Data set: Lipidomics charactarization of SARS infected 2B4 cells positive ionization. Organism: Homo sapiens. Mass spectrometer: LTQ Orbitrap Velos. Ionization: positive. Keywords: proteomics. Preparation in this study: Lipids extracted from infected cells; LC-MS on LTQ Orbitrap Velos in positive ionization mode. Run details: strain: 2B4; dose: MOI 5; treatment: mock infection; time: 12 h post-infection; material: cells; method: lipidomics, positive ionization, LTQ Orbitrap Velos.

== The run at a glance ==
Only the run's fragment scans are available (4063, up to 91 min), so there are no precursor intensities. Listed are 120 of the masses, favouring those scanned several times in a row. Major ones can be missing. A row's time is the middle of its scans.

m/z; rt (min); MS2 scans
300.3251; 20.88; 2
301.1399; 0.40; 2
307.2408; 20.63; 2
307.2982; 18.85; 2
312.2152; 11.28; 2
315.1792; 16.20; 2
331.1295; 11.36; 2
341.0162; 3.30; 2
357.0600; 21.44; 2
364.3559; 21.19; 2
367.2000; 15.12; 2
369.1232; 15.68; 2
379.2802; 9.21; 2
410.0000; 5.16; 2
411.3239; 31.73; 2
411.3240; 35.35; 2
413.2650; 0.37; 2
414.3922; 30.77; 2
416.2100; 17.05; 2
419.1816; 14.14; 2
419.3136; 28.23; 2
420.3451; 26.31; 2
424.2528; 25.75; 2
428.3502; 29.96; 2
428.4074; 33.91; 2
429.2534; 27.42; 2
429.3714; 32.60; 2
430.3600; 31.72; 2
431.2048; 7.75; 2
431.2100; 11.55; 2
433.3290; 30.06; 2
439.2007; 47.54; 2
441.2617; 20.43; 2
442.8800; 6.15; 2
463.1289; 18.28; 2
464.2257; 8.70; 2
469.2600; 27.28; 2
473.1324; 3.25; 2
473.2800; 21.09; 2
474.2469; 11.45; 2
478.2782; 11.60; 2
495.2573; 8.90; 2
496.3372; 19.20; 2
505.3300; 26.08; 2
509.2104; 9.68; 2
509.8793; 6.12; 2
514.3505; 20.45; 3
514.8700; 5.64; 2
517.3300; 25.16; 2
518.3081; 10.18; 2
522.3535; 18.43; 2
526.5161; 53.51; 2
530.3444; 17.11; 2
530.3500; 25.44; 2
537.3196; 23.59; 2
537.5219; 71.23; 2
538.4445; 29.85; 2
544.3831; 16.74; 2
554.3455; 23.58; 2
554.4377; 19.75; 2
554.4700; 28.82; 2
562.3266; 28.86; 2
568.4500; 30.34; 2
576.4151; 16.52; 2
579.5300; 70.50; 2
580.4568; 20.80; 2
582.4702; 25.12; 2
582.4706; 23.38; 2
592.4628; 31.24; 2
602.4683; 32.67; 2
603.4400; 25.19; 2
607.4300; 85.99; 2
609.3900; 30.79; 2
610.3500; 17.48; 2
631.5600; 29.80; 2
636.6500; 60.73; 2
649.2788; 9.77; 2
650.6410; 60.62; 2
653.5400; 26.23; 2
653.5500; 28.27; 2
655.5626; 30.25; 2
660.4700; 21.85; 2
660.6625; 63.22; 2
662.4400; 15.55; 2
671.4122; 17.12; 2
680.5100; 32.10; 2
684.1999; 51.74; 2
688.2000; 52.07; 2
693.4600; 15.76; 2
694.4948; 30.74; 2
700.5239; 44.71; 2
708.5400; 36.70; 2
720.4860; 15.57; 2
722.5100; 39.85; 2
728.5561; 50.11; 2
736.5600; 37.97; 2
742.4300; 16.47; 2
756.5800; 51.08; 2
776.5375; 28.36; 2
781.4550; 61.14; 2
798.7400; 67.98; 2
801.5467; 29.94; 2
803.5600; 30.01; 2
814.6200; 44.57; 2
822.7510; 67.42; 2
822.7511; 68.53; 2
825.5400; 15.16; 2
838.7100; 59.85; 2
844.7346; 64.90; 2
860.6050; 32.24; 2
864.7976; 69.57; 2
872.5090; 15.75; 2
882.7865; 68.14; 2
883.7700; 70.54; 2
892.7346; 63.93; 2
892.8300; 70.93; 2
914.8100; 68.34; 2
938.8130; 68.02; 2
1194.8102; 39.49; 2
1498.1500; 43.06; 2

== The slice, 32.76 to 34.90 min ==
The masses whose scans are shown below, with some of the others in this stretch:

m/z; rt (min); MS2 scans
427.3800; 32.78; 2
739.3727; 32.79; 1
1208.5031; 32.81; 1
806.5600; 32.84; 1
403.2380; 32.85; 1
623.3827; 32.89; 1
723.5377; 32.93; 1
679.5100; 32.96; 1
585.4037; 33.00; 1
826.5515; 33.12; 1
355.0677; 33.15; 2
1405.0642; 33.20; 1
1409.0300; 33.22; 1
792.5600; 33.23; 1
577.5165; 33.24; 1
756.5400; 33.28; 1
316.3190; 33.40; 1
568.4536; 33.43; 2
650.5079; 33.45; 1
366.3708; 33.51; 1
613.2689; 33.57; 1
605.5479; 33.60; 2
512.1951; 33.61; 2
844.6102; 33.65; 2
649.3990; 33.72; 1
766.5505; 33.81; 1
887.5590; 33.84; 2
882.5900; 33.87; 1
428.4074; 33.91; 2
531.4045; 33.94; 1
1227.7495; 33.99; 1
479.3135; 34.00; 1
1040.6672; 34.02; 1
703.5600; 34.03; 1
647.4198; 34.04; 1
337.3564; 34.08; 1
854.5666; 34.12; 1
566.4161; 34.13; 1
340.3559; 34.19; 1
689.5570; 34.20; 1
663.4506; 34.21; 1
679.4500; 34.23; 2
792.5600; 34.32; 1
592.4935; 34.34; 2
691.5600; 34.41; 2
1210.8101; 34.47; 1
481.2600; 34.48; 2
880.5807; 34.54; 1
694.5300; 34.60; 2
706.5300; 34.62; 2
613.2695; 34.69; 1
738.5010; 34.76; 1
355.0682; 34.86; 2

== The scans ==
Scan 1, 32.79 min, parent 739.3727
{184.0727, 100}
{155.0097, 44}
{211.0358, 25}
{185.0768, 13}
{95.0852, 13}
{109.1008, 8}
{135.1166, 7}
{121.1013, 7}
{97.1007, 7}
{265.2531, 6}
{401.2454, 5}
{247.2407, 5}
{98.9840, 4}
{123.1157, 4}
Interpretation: Fragments with one fitting formula: 135.1166 C10H15+, 121.1013 C9H13+, 109.1008 C8H13+, 97.1007 C7H13+, 95.0852 C7H11+. No confident formula. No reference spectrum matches.

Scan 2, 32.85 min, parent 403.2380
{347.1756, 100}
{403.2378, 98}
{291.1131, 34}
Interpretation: Tentative composition C24H36O3P+. Estimated probability 0.77.
Peak formulas, by exact mass:
  291.1131 = C16H20O3P+ (C8H16 lost)
  347.1756 = C20H28O3P+ (C4H8 lost)
  403.2378 = C24H36O3P+ precursor

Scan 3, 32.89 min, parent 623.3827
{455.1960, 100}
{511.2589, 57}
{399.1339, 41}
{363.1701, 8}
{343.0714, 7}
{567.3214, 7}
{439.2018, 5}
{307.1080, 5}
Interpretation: Tentative formulas, best first: C38H56O5P+, score 0.44. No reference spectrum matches.

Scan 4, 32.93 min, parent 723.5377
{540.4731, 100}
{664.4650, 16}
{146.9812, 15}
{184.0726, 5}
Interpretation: [M+Na]+ of SM 34:2;O2, C39H77N2O6P. Estimated probability 0.97.
Peak formulas, by exact mass:
  146.9812 = C2H5NaO4P+
  540.4731 = C34H63NNaO2+ (C5H14NO4P lost)
  664.4650 = C36H68NNaO6P+ (C3H9N lost)

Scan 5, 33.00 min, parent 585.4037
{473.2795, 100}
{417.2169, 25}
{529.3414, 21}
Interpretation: Tentative composition C36H58O4P+. Estimated probability 0.60. Class: Benzene and substituted derivatives.
Peak formulas, by exact mass:
  417.2169 = C24H34O4P+ (C12H24 lost)
  473.2795 = C28H42O4P+ (C8H16 lost)
  529.3414 = C32H50O4P+ (C4H8 lost)

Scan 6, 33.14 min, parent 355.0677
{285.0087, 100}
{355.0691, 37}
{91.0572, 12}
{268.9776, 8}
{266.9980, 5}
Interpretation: Likely siloxane background ion. Estimated probability 0.95.

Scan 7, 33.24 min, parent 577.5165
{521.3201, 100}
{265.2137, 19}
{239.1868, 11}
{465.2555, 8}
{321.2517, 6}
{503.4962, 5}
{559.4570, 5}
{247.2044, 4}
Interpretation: Tentative composition C37H69O4+. This scan alone may not settle the call. Some main peaks are unassigned, so the spectrum may be mixed.

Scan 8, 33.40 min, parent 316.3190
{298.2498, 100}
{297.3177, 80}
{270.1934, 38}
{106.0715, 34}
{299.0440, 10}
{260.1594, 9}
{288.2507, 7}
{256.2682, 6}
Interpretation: Tentative composition C19H42NO2+. This scan alone may not settle the call.

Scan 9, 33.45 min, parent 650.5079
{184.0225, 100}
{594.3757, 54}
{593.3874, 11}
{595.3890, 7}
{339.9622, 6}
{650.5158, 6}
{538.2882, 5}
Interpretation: Likely inorganic or metal-containing ion. This scan alone may not settle the call. Estimated probability 0.78.

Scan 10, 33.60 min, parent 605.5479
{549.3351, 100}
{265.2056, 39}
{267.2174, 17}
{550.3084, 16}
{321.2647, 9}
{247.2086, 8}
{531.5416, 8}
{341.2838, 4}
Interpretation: The ion is C39H73O4+. This scan alone may not settle the call. Some main peaks are unassigned, so the spectrum may be mixed.

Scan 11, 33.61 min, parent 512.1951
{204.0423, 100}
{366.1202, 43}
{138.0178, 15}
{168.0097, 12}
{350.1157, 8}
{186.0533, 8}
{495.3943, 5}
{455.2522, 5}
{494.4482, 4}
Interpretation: The ion is C20H34NO14+. This scan alone may not settle the call.

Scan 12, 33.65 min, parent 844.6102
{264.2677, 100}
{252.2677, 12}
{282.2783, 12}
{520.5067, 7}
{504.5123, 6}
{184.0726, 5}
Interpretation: Likely formula C46H87NO13 ([M+H-H2O]+, ion C46H86NO12+). Estimated probability 0.98. Class: Sphingolipids.
Peak formulas, by exact mass:
  252.2677 = C17H34N+
  264.2677 = C18H34N+
  282.2783 = C18H36NO+
  504.5123 = C34H66NO+
  520.5067 = C34H66NO2+

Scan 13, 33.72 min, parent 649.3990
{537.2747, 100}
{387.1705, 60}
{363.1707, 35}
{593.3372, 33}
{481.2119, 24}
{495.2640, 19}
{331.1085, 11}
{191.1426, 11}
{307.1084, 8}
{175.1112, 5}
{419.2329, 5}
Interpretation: Precursor loses C4H8 to 593.3372. Tentative formulas, best first: C40H58O5P+, score 0.42; C30H57N4O11+, score 0.11. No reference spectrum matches.

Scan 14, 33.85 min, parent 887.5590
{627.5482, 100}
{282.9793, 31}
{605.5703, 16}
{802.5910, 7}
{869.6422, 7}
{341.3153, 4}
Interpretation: Likely the lipid PI 38:4 (C47H83O13P, [M+H]+). This scan alone may not settle the call. Estimated probability 0.71.
Peak formulas, by exact mass:
  627.5482 = C45H71O+

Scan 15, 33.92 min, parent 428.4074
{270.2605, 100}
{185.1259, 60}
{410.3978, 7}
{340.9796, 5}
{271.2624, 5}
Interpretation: The ion is C26H54NO3+. This scan alone may not settle the call. Some main peaks are unassigned, so the spectrum may be mixed.

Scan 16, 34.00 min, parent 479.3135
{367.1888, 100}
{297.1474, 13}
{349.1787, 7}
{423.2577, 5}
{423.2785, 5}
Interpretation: Tentative composition C31H43O4+. Estimated probability 0.50.
Peak formulas, by exact mass:
  297.1474 = C19H21O3+ (C12H22O lost)
  349.1787 = C23H25O3+ (C8H18O lost)
  367.1888 = C23H27O4+ (C8H16 lost)

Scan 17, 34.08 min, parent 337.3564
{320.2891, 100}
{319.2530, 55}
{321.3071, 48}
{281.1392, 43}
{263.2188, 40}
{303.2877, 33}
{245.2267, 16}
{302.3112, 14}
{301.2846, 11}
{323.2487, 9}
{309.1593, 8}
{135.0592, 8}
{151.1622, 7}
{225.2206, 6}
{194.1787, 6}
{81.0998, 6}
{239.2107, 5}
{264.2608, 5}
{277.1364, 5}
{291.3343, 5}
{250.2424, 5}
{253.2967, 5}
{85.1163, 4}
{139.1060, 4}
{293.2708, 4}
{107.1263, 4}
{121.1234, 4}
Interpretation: Tentative composition C22H45N2+. Some main peaks are unassigned, so the spectrum may be mixed.

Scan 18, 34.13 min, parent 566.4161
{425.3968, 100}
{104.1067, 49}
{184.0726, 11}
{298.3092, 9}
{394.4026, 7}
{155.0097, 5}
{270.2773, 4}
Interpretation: The ion is C29H61NO7P+. Estimated probability 1.00. Class: Glycerophospholipids.
Peak formulas, by exact mass:
  104.1067 = C5H14NO+
  155.0097 = C3H8O5P+
  184.0726 = C5H15NO4P+
  270.2773 = C17H36NO+
  298.3092 = C19H40NO+
  394.4026 = C26H52NO+ (C3H9O6P lost)
  425.3968 = C27H53O3+ (C2H8NO4P lost)

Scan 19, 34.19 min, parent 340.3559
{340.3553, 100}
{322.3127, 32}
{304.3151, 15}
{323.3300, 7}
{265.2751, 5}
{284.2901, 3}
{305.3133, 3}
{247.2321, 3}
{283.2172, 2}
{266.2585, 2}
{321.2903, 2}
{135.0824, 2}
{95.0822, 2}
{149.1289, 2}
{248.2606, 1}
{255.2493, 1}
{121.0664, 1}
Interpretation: Tentative composition C22H46NO+.

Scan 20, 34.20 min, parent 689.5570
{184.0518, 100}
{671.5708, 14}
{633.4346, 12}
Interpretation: Tentative composition C38H78N2O6P+. This scan alone may not settle the call. Estimated probability 0.84.

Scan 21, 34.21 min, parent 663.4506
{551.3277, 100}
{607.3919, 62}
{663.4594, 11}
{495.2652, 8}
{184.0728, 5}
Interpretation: Likely Tris(2,4-di-tert-butylphenyl)phosphate, CC(C)(C)c1ccc(OP(=O)(Oc2ccc(C(C)(C)C)cc2C(C)(C)C)Oc2ccc(C(C)(C)C)cc2C(C)(C)C)c(C(C)(C)C)c1 or a close isomer (C42H63O4P, [M+H]+). Estimated probability 0.77. Class: Organic phosphoric acids and derivatives.
Candidates for C42H63O4P [M+H]+, with the chance of each:
  Tris(2,4-di-tert-butylphenyl)phosphate, CC(C)(C)c1ccc(OP(=O)(Oc2ccc(C(C)(C)C)cc2C(C)(C)C)Oc2ccc(C(C)(C)C)cc2C(C)(C)C)c(C(C)(C)C)c1 (0.38)
  other (0.62)
Peak formulas, by exact mass:
  495.2652 = C30H40O4P+ (C12H24 lost)
  551.3277 = C34H48O4P+ (C8H16 lost)

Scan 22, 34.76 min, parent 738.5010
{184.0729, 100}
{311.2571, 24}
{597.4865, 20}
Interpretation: The ion is C41H73NO8P+. Estimated probability 0.99. Class: Glycerophospholipids.
Peak formulas, by exact mass:
  184.0729 = C5H15NO4P+
  311.2571 = C19H35O3+
  597.4865 = C39H65O4+ (C2H8NO4P lost)

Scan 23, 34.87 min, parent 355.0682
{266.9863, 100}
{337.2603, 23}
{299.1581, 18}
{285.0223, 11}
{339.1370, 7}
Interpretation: Likely siloxane background ion. This scan alone may not settle the call. Estimated probability 0.93.

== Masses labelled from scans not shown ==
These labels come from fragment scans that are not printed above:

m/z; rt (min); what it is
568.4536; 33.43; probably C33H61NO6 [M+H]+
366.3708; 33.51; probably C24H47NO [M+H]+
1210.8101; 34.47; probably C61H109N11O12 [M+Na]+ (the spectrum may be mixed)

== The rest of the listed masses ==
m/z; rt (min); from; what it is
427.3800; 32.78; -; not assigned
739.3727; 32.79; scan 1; not assigned
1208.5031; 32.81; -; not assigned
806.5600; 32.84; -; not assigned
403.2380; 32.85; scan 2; tentatively C24H36O3P+
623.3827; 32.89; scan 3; not assigned
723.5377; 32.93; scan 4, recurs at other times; SM 34:2;O2, C39H77N2O6P [M+Na]+ (perhaps background, or a peak's tail)
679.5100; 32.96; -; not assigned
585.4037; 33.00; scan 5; tentatively C36H58O4P+
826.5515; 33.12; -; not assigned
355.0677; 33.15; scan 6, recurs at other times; probably a siloxane background ion (perhaps background, or a peak's tail)
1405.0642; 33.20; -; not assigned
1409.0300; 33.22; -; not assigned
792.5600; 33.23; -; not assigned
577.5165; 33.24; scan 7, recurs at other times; tentatively C37H69O4+ (the spectrum may be mixed) (perhaps background, or a peak's tail)
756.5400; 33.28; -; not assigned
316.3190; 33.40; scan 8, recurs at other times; tentatively C19H42NO2+ (perhaps background, or a peak's tail)
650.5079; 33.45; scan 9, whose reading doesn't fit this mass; not assigned
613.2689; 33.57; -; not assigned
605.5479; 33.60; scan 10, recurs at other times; probably C39H73O4+ (the spectrum may be mixed) (perhaps background, or a peak's tail)
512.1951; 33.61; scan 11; probably C20H34NO14+
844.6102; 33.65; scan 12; probably C46H87NO13 [M+H-H2O]+
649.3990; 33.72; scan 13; not assigned
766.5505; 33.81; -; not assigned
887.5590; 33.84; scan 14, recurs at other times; likely PI 38:4, C47H83O13P [M+H]+ (perhaps background, or a peak's tail)
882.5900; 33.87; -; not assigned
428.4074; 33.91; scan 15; probably C26H54NO3+ (the spectrum may be mixed)
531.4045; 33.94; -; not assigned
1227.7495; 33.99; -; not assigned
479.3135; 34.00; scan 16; tentatively C31H43O4+
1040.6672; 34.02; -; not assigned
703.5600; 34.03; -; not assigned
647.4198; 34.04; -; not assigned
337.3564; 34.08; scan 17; tentatively C22H45N2+ (the spectrum may be mixed)
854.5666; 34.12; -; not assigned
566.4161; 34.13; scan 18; C29H61NO7P+
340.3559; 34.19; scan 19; tentatively C22H46NO+
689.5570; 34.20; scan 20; tentatively C38H78N2O6P+
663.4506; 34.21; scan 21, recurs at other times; likely Tris(2,4-di-tert-butylphenyl)phosphate or an isomer, C42H63O4P [M+H]+, usually a lab contaminant (perhaps background, or a peak's tail)
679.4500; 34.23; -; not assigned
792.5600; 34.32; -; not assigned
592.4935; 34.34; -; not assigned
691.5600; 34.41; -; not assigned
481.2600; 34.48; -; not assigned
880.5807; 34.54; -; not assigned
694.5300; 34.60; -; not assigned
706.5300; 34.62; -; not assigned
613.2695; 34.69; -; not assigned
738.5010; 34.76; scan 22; C41H73NO8P+
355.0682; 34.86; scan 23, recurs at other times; probably a siloxane background ion (perhaps background, or a peak's tail)